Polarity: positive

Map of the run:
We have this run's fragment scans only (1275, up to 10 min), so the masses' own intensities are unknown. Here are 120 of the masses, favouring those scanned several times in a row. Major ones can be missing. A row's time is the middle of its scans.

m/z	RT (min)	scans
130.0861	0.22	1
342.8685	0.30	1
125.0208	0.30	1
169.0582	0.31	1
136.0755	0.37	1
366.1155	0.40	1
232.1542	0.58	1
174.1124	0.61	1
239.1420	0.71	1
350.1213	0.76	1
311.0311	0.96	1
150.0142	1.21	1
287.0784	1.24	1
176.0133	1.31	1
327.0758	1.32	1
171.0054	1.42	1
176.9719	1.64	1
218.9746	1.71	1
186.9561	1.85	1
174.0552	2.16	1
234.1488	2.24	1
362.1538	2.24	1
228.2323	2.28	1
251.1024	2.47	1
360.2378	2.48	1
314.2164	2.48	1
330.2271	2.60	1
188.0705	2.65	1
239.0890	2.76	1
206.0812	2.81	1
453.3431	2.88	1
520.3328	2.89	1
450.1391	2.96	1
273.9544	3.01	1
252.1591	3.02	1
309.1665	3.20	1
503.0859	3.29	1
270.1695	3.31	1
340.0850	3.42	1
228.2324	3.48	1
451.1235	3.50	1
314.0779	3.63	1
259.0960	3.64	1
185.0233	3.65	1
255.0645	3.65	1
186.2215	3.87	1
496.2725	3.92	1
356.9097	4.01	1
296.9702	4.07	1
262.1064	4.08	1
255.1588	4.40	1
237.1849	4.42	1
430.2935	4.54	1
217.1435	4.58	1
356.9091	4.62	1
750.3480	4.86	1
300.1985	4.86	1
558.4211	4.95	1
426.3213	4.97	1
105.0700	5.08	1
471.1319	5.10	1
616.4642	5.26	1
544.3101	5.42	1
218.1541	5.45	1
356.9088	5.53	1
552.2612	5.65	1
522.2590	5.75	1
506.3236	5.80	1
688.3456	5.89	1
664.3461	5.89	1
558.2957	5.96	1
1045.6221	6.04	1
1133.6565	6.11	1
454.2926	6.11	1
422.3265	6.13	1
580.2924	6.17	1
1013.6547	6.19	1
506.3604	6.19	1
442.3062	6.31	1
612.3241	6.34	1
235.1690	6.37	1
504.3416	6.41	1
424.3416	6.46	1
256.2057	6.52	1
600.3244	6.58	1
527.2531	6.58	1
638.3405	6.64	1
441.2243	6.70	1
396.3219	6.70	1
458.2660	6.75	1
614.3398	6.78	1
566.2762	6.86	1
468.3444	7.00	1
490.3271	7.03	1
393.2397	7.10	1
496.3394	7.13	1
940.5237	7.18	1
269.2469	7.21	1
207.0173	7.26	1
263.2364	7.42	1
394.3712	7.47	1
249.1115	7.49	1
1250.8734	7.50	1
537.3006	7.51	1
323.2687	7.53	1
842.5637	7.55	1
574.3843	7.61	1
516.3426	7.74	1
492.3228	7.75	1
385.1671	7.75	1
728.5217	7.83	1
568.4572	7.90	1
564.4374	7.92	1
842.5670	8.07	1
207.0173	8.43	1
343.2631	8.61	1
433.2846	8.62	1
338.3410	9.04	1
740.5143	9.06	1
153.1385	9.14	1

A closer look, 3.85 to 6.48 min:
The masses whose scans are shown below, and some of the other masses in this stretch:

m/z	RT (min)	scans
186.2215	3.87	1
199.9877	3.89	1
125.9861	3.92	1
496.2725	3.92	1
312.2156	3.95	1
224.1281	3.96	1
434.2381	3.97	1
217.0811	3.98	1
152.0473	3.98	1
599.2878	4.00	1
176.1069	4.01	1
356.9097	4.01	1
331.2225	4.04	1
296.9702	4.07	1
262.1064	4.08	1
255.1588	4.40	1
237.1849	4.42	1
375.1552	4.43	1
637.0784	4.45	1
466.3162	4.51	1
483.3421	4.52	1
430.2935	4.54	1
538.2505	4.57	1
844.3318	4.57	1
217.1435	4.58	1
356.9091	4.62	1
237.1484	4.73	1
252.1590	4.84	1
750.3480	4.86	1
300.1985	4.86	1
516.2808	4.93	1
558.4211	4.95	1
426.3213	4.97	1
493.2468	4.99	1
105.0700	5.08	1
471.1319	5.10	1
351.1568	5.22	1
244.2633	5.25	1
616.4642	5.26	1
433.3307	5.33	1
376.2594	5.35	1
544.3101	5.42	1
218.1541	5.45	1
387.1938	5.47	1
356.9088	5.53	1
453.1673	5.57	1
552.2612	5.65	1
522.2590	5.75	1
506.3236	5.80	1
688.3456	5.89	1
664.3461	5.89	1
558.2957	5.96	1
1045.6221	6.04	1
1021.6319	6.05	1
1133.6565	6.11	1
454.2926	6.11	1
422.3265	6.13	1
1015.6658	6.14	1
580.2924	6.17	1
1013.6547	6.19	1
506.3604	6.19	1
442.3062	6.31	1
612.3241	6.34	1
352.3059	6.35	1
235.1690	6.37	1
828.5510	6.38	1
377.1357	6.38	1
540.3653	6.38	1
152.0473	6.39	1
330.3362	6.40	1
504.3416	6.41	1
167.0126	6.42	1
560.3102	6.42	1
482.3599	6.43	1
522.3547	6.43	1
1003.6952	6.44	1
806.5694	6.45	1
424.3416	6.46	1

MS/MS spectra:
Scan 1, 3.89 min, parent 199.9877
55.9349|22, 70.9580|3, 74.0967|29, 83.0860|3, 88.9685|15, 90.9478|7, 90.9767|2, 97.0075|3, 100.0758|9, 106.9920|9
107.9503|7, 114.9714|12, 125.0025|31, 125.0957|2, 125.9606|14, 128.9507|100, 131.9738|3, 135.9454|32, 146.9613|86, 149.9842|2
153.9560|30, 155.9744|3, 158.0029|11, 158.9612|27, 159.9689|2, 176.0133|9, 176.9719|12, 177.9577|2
Likely inorganic or metal-containing ion. Estimated probability 0.80.

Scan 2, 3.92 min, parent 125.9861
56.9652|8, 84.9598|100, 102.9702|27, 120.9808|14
Reads as calcium adduct ion (CaC3H4NO2+). Estimated probability 0.65.

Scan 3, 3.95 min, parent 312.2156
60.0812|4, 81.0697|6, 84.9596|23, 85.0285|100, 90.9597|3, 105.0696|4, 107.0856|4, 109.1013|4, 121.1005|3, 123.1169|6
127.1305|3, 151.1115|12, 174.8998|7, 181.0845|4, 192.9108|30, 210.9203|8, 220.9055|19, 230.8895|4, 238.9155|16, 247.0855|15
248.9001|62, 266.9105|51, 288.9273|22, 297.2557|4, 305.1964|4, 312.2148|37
Low-mass fragments fit 151.1115 C10H15O+, 123.1169 C9H15+, 85.0285 C4H5O2+, 81.0697 C6H9+. Possible markers: 85.0285 (the acylcarnitine marker).

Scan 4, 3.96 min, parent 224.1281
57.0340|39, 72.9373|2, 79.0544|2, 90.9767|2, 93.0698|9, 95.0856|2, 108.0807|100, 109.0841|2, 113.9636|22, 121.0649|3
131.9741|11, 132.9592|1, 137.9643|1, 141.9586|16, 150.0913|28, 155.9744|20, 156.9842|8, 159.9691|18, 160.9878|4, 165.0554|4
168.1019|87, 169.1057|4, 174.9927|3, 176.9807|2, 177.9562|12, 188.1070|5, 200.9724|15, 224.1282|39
Best ion formula, uncertain: C12H18NO3+. Estimated probability 0.89.
Assigned peaks: 224.1282 precursor; 188.1070 C12H14NO+ loss of 2 H2O; 168.1019 C9H14NO2+ loss of C3H4O; 165.0554 C9H9O3+ loss of C3H9N; 150.0913 C9H12NO+ loss of C3H6O2; 108.0807 C7H10N+; 93.0698 C7H9+; 57.0340 C3H5O+

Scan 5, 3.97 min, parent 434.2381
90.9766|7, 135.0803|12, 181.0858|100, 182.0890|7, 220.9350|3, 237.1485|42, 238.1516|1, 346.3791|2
Likely formula C20H32O9 ([M+NH4]+, ion C20H36NO9+). Estimated probability 0.74.
Assigned peaks: 237.1485 C14H21O3+; 181.0858 C10H13O3+; 135.0803 C9H11O+

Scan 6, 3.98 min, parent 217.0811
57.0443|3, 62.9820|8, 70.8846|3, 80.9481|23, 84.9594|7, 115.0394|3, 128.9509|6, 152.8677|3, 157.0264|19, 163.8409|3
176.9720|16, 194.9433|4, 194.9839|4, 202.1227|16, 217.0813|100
Low-mass fragments fit 115.0394 C5H7O3+, 57.0443 C2H5N2+.

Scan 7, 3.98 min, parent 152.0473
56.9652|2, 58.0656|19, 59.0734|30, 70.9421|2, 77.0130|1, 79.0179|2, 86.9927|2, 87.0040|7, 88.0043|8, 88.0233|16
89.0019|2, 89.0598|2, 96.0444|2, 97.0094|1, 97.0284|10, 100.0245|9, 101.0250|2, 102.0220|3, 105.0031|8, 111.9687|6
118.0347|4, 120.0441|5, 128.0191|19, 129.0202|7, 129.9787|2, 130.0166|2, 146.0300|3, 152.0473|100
Low-mass fragments fit 97.0284 C5H5O2+, 96.0444 C5H6NO+, 89.0598 C4H9O2+, 79.0179 C5H3O+, 58.0656 C3H8N+.

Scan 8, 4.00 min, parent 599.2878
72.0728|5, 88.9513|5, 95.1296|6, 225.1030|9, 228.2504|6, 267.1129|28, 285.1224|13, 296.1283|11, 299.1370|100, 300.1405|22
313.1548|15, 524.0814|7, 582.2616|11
Tentatively C=CC1=C(C)C(=Cc2[nH]c(Cc3[nH]c(C=C4NC(=O)C(C)=C4C=C)c(C)c3CCC(=O)O)c(CCC(=O)OC)c2C)NC1=O or a related isomer (C34H38N4O6, [M+H]+). Estimated probability 0.51. Likely class: Tetrapyrroles and derivatives.
Assigned peaks: 582.2616 C34H36N3O6+ loss of NH3; 313.1548 C18H21N2O3+; 299.1370 C14H21NO6+•; 296.1283 C18H18NO3+; 285.1224 C16H17N2O3+; 267.1129 C16H15N2O2+; 225.1030 C14H13N2O+
Candidates for C34H38N4O6 [M+H]+, with the chance of each: C=CC1=C(C)C(=Cc2[nH]c(Cc3[nH]c(C=C4NC(=O)C(C)=C4C=C)c(C)c3CCC(=O)O)c(CCC(=O)OC)c2C)NC1=O: 0.07; C=CC1=C(C)C(=O)NC1=Cc1[nH]c(Cc2[nH]c(C=C3NC(=O)C(C)=C3C=C)c(C)c2CCC(=O)OC)c(CCC(=O)O)c1C: 0.04; none of these: 0.89

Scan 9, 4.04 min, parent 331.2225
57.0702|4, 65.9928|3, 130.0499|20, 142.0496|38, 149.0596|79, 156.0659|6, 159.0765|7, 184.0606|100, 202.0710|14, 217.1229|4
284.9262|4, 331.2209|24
Likely formula C16H30N2O5 ([M+H]+, ion C16H31N2O5+). Estimated probability 0.87. Likely class: Carboxylic acids and derivatives. This scan alone may not settle the call.
Assigned peaks: 331.2209 precursor; 217.1229 C14H17O2+; 202.0710 C8H12NO5+; 159.0765 C6H11N2O3+; 156.0659 C7H10NO3+; 149.0596 C9H9O2+; 142.0496 C6H8NO3+; 130.0499 C5H8NO3+; 57.0702 C4H9+

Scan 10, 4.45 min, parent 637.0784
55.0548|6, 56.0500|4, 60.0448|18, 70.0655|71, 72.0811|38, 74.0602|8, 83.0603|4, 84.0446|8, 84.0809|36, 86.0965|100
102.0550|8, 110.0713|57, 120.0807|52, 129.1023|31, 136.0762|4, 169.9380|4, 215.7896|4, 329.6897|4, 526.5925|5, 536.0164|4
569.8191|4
Candidate ion formulas, none certain: C17H27N4O18P2+, score 0.10. Low-mass fragments fit 129.1023 C6H13N2O+, 120.0807 C8H10N+, 110.0713 C5H8N3+, 102.0550 C4H8NO2+, 86.0965 C5H12N+, 84.0809 C5H10N+, 84.0446 C4H6NO+, 74.0602 C3H8NO+, 72.0811 C4H10N+, 70.0655 C4H8N+, 60.0448 C2H6NO+, 55.0548 C4H7+. Possible markers: 120.0807 (phenylalanine immonium), 110.0713 (histidine immonium), 86.0965 (leucine or isoleucine immonium).

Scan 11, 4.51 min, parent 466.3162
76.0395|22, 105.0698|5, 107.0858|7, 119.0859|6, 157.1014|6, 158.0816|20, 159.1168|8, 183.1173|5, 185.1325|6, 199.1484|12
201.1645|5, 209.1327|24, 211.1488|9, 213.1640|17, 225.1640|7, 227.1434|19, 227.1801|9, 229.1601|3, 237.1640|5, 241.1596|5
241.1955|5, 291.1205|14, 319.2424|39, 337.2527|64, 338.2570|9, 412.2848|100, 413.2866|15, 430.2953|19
C26H43NO6, seen as [M+H]+. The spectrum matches glycocholic acid, C(=O)(O)CNC(=O)CCC(C)C1CCC2C3C(O)CC4CC(O)CCC4(C)C3CC(O)C12C (MSI level 2).
Assigned peaks: 430.2953 C26H40NO4+ loss of 2 H2O; 412.2848 C26H38NO3+ loss of 3 H2O; 337.2527 C24H33O+; 319.2424 C24H31+; 241.1955 C18H25+; 241.1596 C17H21O+; 237.1640 C18H21+; 227.1801 C17H23+; 227.1434 C16H19O+; 225.1640 C17H21+; 213.1640 C16H21+; 211.1488 C16H19+; 209.1327 C16H17+; 201.1645 C15H21+; 199.1484 C15H19+; 185.1325 C14H17+; 183.1173 C14H15+; 159.1168 C12H15+; 158.0816 C7H12NO3+ (piece *C(C)CCC(=O)NCC(=O)O); 157.1014 C12H13+; 119.0859 C9H11+; 107.0858 C8H11+; 105.0698 C8H9+; 76.0395 C2H6NO2+

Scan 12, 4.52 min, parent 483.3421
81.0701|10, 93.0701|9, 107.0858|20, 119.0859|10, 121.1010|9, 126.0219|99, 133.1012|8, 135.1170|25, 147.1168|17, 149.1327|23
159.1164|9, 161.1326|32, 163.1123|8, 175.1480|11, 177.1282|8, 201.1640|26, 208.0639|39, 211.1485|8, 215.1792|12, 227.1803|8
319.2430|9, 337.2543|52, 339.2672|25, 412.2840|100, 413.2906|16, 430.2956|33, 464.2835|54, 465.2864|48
Appears at about the same time as scan 11, and the two masses fit one molecule, C26H43NO6, as [M+H]+ there and [M+NH4]+ here. The ion is then C26H47N2O6+.
Assigned peaks: 430.2956 C26H40NO4+ loss of 2 H2O + NH3; 413.2906 C23H41O6+ loss of C3H6N2; 412.2840 C26H38NO3+; 339.2672 C24H35O+; 319.2430 C24H31+; 227.1803 C17H23+; 215.1792 C16H23+; 211.1485 C16H19+; 201.1640 C15H21+; 177.1282 C12H17O+; 175.1480 C13H19+; 163.1123 C11H15O+; 161.1326 C12H17+; 159.1164 C12H15+; 149.1327 C11H17+; 147.1168 C11H15+; 135.1170 C10H15+; 133.1012 C10H13+; 121.1010 C9H13+; 119.0859 C9H11+; 107.0858 C8H11+; 93.0701 C7H9+; 81.0701 C6H9+
Candidates for C26H43NO6 [M+NH4]+, with the chance of each: glycohyocholic acid, CC(CCC(=O)NCC(=O)O)C1CCC2C3C(O)C(O)C4CC(O)CCC4(C)C3CCC12C: 0.15; CC(CCC(=O)NCC(=O)O)C1CCC2C3(O)CCC4CC(O)CCC4(C)C3CC(O)C12C: 0.07; glycocholic acid, CC(CCC(=O)NCC(=O)O)C1CCC2C3C(O)CC4CC(O)CCC4(C)C3CC(O)C12C: 0.06; CC(CCC(=O)NCC(=O)O)C1CCC2C3CC(O)C4CC(O)CCC4(C)C3CC(O)C12C: 0.04; none of these: 0.68

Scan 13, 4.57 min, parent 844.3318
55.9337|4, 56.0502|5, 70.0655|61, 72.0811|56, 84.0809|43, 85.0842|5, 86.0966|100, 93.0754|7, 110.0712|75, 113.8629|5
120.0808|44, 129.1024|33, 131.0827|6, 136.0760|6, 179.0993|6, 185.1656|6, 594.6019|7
Low-mass fragments fit 136.0760 C8H10NO+, 129.1024 C6H13N2O+, 120.0808 C8H10N+, 110.0712 C5H8N3+, 86.0966 C5H12N+, 84.0809 C5H10N+, 72.0811 C4H10N+, 70.0655 C4H8N+. Possible markers: 120.0808 (phenylalanine immonium), 110.0712 (histidine immonium), 86.0966 (leucine or isoleucine immonium).

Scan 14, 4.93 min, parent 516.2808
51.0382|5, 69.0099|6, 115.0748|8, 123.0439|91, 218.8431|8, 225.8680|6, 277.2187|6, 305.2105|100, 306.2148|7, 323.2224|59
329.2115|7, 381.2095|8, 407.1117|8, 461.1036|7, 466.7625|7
Likely formula C25H38O10 ([M+NH4]+, ion C25H42NO10+). Estimated probability 0.94.
Assigned peaks: 323.2224 C19H31O4+; 305.2105 C19H29O3+; 123.0439 C7H7O2+; 115.0748 C6H11O2+

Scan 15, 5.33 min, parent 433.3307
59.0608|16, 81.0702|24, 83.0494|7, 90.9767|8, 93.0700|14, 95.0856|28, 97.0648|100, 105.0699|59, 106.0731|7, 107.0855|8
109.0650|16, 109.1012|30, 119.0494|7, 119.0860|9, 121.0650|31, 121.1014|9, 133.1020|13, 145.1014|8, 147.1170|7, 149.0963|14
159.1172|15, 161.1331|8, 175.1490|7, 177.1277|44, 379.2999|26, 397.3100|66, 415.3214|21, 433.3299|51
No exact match. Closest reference: Oxprenoate, CCCC1C=C2CC(=O)CCC2(C)C2CCC3(C)C(CCC3(O)CCC(=O)O)C12 ([M+H]+ 403.2843), shifted by +30.0470 (+C2H6). So [M+H]+ of C27H44O4. Treat the relationship as a lead only.
Assigned peaks: 433.3299 precursor; 415.3214 C27H43O3+ loss of H2O; 397.3100 C27H41O2+ loss of 2 H2O; 379.2999 C27H39O+ loss of 3 H2O; 177.1277 C12H17O+; 175.1490 C13H19+; 161.1331 C12H17+; 159.1172 C12H15+; 149.0963 C10H13O+; 147.1170 C11H15+; 145.1014 C11H13+; 133.1020 C10H13+; 121.1014 C9H13+; 121.0650 C8H9O+; 119.0860 C9H11+; 109.1012 C8H13+; 109.0650 C7H9O+; 107.0855 C8H11+; 105.0699 C8H9+; 97.0648 C6H9O+; 95.0856 C7H11+; 93.0700 C7H9+; 83.0494 C5H7O+; 81.0702 C6H9+

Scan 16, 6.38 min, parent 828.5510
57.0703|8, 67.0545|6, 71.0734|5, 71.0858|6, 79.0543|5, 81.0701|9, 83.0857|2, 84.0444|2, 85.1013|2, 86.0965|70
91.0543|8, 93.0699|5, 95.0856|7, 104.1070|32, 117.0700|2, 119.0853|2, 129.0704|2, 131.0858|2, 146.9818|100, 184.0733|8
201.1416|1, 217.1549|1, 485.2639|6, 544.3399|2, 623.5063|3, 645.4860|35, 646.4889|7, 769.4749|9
Likely formula C46H80NO8P ([M+Na]+, ion C46H80NNaO8P+). Estimated probability 0.81. Likely class: Glycerophospholipids.
Assigned peaks: 769.4749 C43H71NaO8P+ loss of C3H9N; 485.2639 C23H43NaO7P+; 146.9818 C2H5NaO4P+; 104.1070 C5H14NO+; 95.0856 C7H11+; 93.0699 C7H9+; 91.0543 C7H7+; 86.0965 C5H12N+; 81.0701 C6H9+; 79.0543 C6H7+; 71.0858 C5H11+; 67.0545 C5H7+; 57.0703 C4H9+

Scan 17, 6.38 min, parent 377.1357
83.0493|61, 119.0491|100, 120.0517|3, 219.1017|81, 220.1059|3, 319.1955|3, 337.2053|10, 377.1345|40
Best ion formula, uncertain: C21H22NaO5+. Estimated probability 0.59.
Assigned peaks: 377.1345 precursor; 219.1017 C13H15O3+; 119.0491 C8H7O+; 83.0493 C5H7O+

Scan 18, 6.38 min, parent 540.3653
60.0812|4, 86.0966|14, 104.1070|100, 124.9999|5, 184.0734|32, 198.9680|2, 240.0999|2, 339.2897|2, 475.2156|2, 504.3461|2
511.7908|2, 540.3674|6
Likely formula C26H54NO8P ([M+H]+, ion C26H55NO8P+). Estimated probability 0.94.
Assigned peaks: 540.3674 precursor; 184.0734 C5H15NO4P+; 124.9999 C2H6O4P+; 104.1070 C5H14NO+; 86.0966 C5H12N+

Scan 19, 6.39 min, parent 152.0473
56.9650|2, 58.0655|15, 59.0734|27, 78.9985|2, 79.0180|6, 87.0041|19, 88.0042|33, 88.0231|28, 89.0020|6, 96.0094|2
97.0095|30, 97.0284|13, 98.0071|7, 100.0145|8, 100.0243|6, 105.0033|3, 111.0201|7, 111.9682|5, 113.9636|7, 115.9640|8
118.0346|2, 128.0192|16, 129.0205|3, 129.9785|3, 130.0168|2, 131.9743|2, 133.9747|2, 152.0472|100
Low-mass fragments fit 97.0284 C5H5O2+, 79.0180 C5H3O+, 58.0655 C3H8N+.

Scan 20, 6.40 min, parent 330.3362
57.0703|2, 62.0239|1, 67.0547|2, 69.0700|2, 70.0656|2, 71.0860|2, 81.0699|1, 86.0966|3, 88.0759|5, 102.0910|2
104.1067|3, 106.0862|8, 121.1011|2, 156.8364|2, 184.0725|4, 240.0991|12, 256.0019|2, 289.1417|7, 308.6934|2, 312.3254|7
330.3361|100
Losses from the precursor: H2O to 312.3254. Low-mass fragments fit 121.1011 C9H13+, 106.0862 C4H12NO2+, 104.1067 C5H14NO+, 102.0910 C5H12NO+, 88.0759 C4H10NO+, 86.0966 C5H12N+, 81.0699 C6H9+, 71.0860 C5H11+, 70.0656 C4H8N+, 69.0700 C5H9+, 67.0547 C5H7+, 57.0703 C4H9+. Possible markers: 104.1067 (choline), 70.0656 (proline immonium).

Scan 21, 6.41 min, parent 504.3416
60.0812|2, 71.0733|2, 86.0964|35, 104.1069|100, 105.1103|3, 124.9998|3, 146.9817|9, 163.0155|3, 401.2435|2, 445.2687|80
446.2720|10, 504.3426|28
A weak lead: LPC O-16:0, C24H52NO6P, [M+Na]+. Estimated probability 0.64.
Assigned peaks: 504.3426 precursor; 445.2687 C21H43NaO6P+ loss of C3H9N; 146.9817 C2H5NaO4P+; 104.1069 C5H14NO+; 86.0964 C5H12N+

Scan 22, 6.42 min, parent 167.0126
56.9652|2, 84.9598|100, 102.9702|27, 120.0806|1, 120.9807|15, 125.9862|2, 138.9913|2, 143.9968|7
Likely inorganic or metal-containing ion. Estimated probability 0.80.

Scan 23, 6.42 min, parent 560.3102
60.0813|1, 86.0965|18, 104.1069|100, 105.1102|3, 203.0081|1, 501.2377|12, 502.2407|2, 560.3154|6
Probably LPC 18:1, C26H52NO7P, as [M+K]+. Estimated probability 0.89.
Assigned peaks: 560.3154 precursor; 501.2377 C23H43KO7P+ loss of C3H9N; 104.1069 C5H14NO+; 86.0965 C5H12N+

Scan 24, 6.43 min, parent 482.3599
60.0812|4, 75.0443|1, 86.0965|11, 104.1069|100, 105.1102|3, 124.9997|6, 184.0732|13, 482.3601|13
Elutes with scan 21, and the two masses fit one molecule, C24H52NO6P, as [M+Na]+ there and [M+H]+ here. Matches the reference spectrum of LPC O-16:0: C24H52NO6P, ion [M+H]+.
Assigned peaks: 482.3601 precursor; 184.0732 C5H15NO4P+; 124.9997 C2H6O4P+; 104.1069 C5H14NO+; 86.0965 C5H12N+; 75.0443 C3H7O2+; 60.0812 C3H10N+

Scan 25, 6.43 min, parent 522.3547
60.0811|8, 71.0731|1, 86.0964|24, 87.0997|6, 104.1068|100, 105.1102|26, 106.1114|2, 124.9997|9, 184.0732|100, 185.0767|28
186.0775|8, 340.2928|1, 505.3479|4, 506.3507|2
Appears at about the same time as scan 23, and together they fit one molecule, C26H52NO7P, as [M+K]+ there and [M+H]+ here. Level 3: LPC 18:1 | C26H52NO7P | [M+H]+.
Assigned peaks: 184.0732 C5H15NO4P+; 124.9997 C2H6O4P+; 104.1068 C5H14NO+; 86.0964 C5H12N+; 60.0811 C3H10N+

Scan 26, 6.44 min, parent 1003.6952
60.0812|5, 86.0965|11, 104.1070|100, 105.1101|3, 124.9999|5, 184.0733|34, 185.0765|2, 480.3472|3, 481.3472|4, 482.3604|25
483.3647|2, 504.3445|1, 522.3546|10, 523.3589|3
Low-mass fragments fit 104.1070 C5H14NO+, 86.0965 C5H12N+. Possible markers: 104.1070 (choline).

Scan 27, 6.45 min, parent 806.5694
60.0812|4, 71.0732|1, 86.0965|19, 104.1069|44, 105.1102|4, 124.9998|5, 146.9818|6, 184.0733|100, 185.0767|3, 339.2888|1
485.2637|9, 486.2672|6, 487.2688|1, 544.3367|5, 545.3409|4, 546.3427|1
Comes out with scan 16, and the two masses fit one molecule, C46H80NO8P, as [M+Na]+ there and [M+H]+ here. [M+H]+ of PC 38:6, C46H80NO8P. Estimated probability 0.94.
Assigned peaks: 184.0733 C5H15NO4P+; 124.9998 C2H6O4P+; 104.1069 C5H14NO+; 86.0965 C5H12N+

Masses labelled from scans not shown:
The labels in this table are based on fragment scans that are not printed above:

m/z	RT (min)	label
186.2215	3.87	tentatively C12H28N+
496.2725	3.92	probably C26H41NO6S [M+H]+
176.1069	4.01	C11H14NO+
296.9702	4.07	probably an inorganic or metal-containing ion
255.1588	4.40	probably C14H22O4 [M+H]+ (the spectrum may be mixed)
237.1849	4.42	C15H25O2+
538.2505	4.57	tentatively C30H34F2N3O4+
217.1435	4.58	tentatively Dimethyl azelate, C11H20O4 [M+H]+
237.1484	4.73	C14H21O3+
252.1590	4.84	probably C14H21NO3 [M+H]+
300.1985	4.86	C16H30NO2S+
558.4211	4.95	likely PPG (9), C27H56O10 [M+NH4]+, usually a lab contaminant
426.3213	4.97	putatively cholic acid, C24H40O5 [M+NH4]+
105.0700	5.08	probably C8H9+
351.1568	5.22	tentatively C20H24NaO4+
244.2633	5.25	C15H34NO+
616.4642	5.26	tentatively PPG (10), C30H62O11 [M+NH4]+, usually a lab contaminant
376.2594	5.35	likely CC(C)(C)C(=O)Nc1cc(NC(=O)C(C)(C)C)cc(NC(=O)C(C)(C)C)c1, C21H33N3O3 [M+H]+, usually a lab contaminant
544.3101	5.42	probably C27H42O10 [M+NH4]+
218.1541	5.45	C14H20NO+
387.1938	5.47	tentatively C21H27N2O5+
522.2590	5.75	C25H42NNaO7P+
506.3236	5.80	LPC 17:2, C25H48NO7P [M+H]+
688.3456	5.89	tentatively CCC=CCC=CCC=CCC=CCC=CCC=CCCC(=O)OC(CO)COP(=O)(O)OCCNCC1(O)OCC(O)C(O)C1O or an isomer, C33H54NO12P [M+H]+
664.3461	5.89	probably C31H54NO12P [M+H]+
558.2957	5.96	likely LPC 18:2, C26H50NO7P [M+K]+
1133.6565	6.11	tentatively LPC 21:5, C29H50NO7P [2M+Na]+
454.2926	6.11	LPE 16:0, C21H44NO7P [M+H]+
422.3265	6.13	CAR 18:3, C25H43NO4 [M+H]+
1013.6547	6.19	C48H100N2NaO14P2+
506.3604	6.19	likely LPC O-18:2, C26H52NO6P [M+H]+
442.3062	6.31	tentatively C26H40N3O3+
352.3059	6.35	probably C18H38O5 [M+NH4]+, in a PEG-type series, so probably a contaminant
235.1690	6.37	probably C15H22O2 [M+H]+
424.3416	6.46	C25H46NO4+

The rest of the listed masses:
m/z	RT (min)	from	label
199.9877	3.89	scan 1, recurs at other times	probably an inorganic or metal-containing ion (perhaps background, or a peak's tail)
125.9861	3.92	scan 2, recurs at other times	probably a calcium adduct ion (perhaps background, or a peak's tail)
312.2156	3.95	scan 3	unknown
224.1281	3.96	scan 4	tentatively C12H18NO3+
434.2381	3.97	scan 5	probably C20H32O9 [M+NH4]+
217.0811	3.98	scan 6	unknown
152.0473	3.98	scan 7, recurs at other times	unknown (perhaps background, or a peak's tail)
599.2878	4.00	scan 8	tentatively C=CC1=C(C)C(=Cc2[nH]c(Cc3[nH]c(C=C4NC(=O)C(C)=C4C=C)c(C)c3CCC(=O)O)c(CCC(=O)OC)c2C)NC1=O or an isomer, C34H38N4O6 [M+H]+
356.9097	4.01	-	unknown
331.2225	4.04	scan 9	probably C16H30N2O5 [M+H]+
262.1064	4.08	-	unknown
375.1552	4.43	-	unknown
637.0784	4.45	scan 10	unknown
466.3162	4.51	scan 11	putatively glycocholic acid, C26H43NO6 [M+H]+
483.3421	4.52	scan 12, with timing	probably [M+NH4]+ of the molecule that gives 466.3162 (putatively glycocholic acid)
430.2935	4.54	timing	probably [M+H-2H2O]+ of the molecule that gives 466.3162 (putatively glycocholic acid)
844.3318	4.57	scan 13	unknown
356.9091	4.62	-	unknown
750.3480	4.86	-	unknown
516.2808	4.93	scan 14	probably C25H38O10 [M+NH4]+
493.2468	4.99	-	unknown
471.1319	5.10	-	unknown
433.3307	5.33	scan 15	probably C27H44O4 [M+H]+
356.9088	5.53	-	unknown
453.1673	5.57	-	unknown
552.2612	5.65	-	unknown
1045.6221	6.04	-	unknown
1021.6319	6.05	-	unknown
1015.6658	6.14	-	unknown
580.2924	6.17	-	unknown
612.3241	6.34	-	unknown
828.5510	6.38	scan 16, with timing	probably [M+Na]+ of the molecule that gives 806.5694 (PC 38:6)
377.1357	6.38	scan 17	tentatively C21H22NaO5+
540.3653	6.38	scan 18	probably C26H54NO8P [M+H]+
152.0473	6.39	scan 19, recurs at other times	unknown (perhaps background, or a peak's tail)
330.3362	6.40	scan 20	unknown
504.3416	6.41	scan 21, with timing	probably [M+Na]+ of the molecule that gives 482.3599 (putatively LPC O-16:0)
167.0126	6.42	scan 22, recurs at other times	probably an inorganic or metal-containing ion (perhaps background, or a peak's tail)
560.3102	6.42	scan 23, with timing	probably [M+K]+ of the molecule that gives 522.3547 (LPC 18:1)
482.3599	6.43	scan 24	putatively LPC O-16:0, C24H52NO6P [M+H]+
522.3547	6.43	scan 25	LPC 18:1, C26H52NO7P [M+H]+
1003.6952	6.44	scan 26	unknown
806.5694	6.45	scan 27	PC 38:6, C46H80NO8P [M+H]+

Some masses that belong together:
- At 4.51 min, 3 masses probably come from one molecule, putatively glycocholic acid (C26H43NO6): 466.3162 [M+H]+, 483.3421 [M+NH4]+ and 430.2935 [M+H-2H2O]+.
- At 6.43 min, 2 masses probably come from one molecule, putatively LPC O-16:0 (C24H52NO6P): 482.3599 [M+H]+ and 504.3416 [M+Na]+.
- At 6.43 min, 2 masses probably come from one molecule, LPC 18:1 (C26H52NO7P): 522.3547 [M+H]+ and 560.3102 [M+K]+.
- At 6.45 min, 2 masses probably come from one molecule, PC 38:6 (C46H80NO8P): 806.5694 [M+H]+ and 828.5510 [M+Na]+.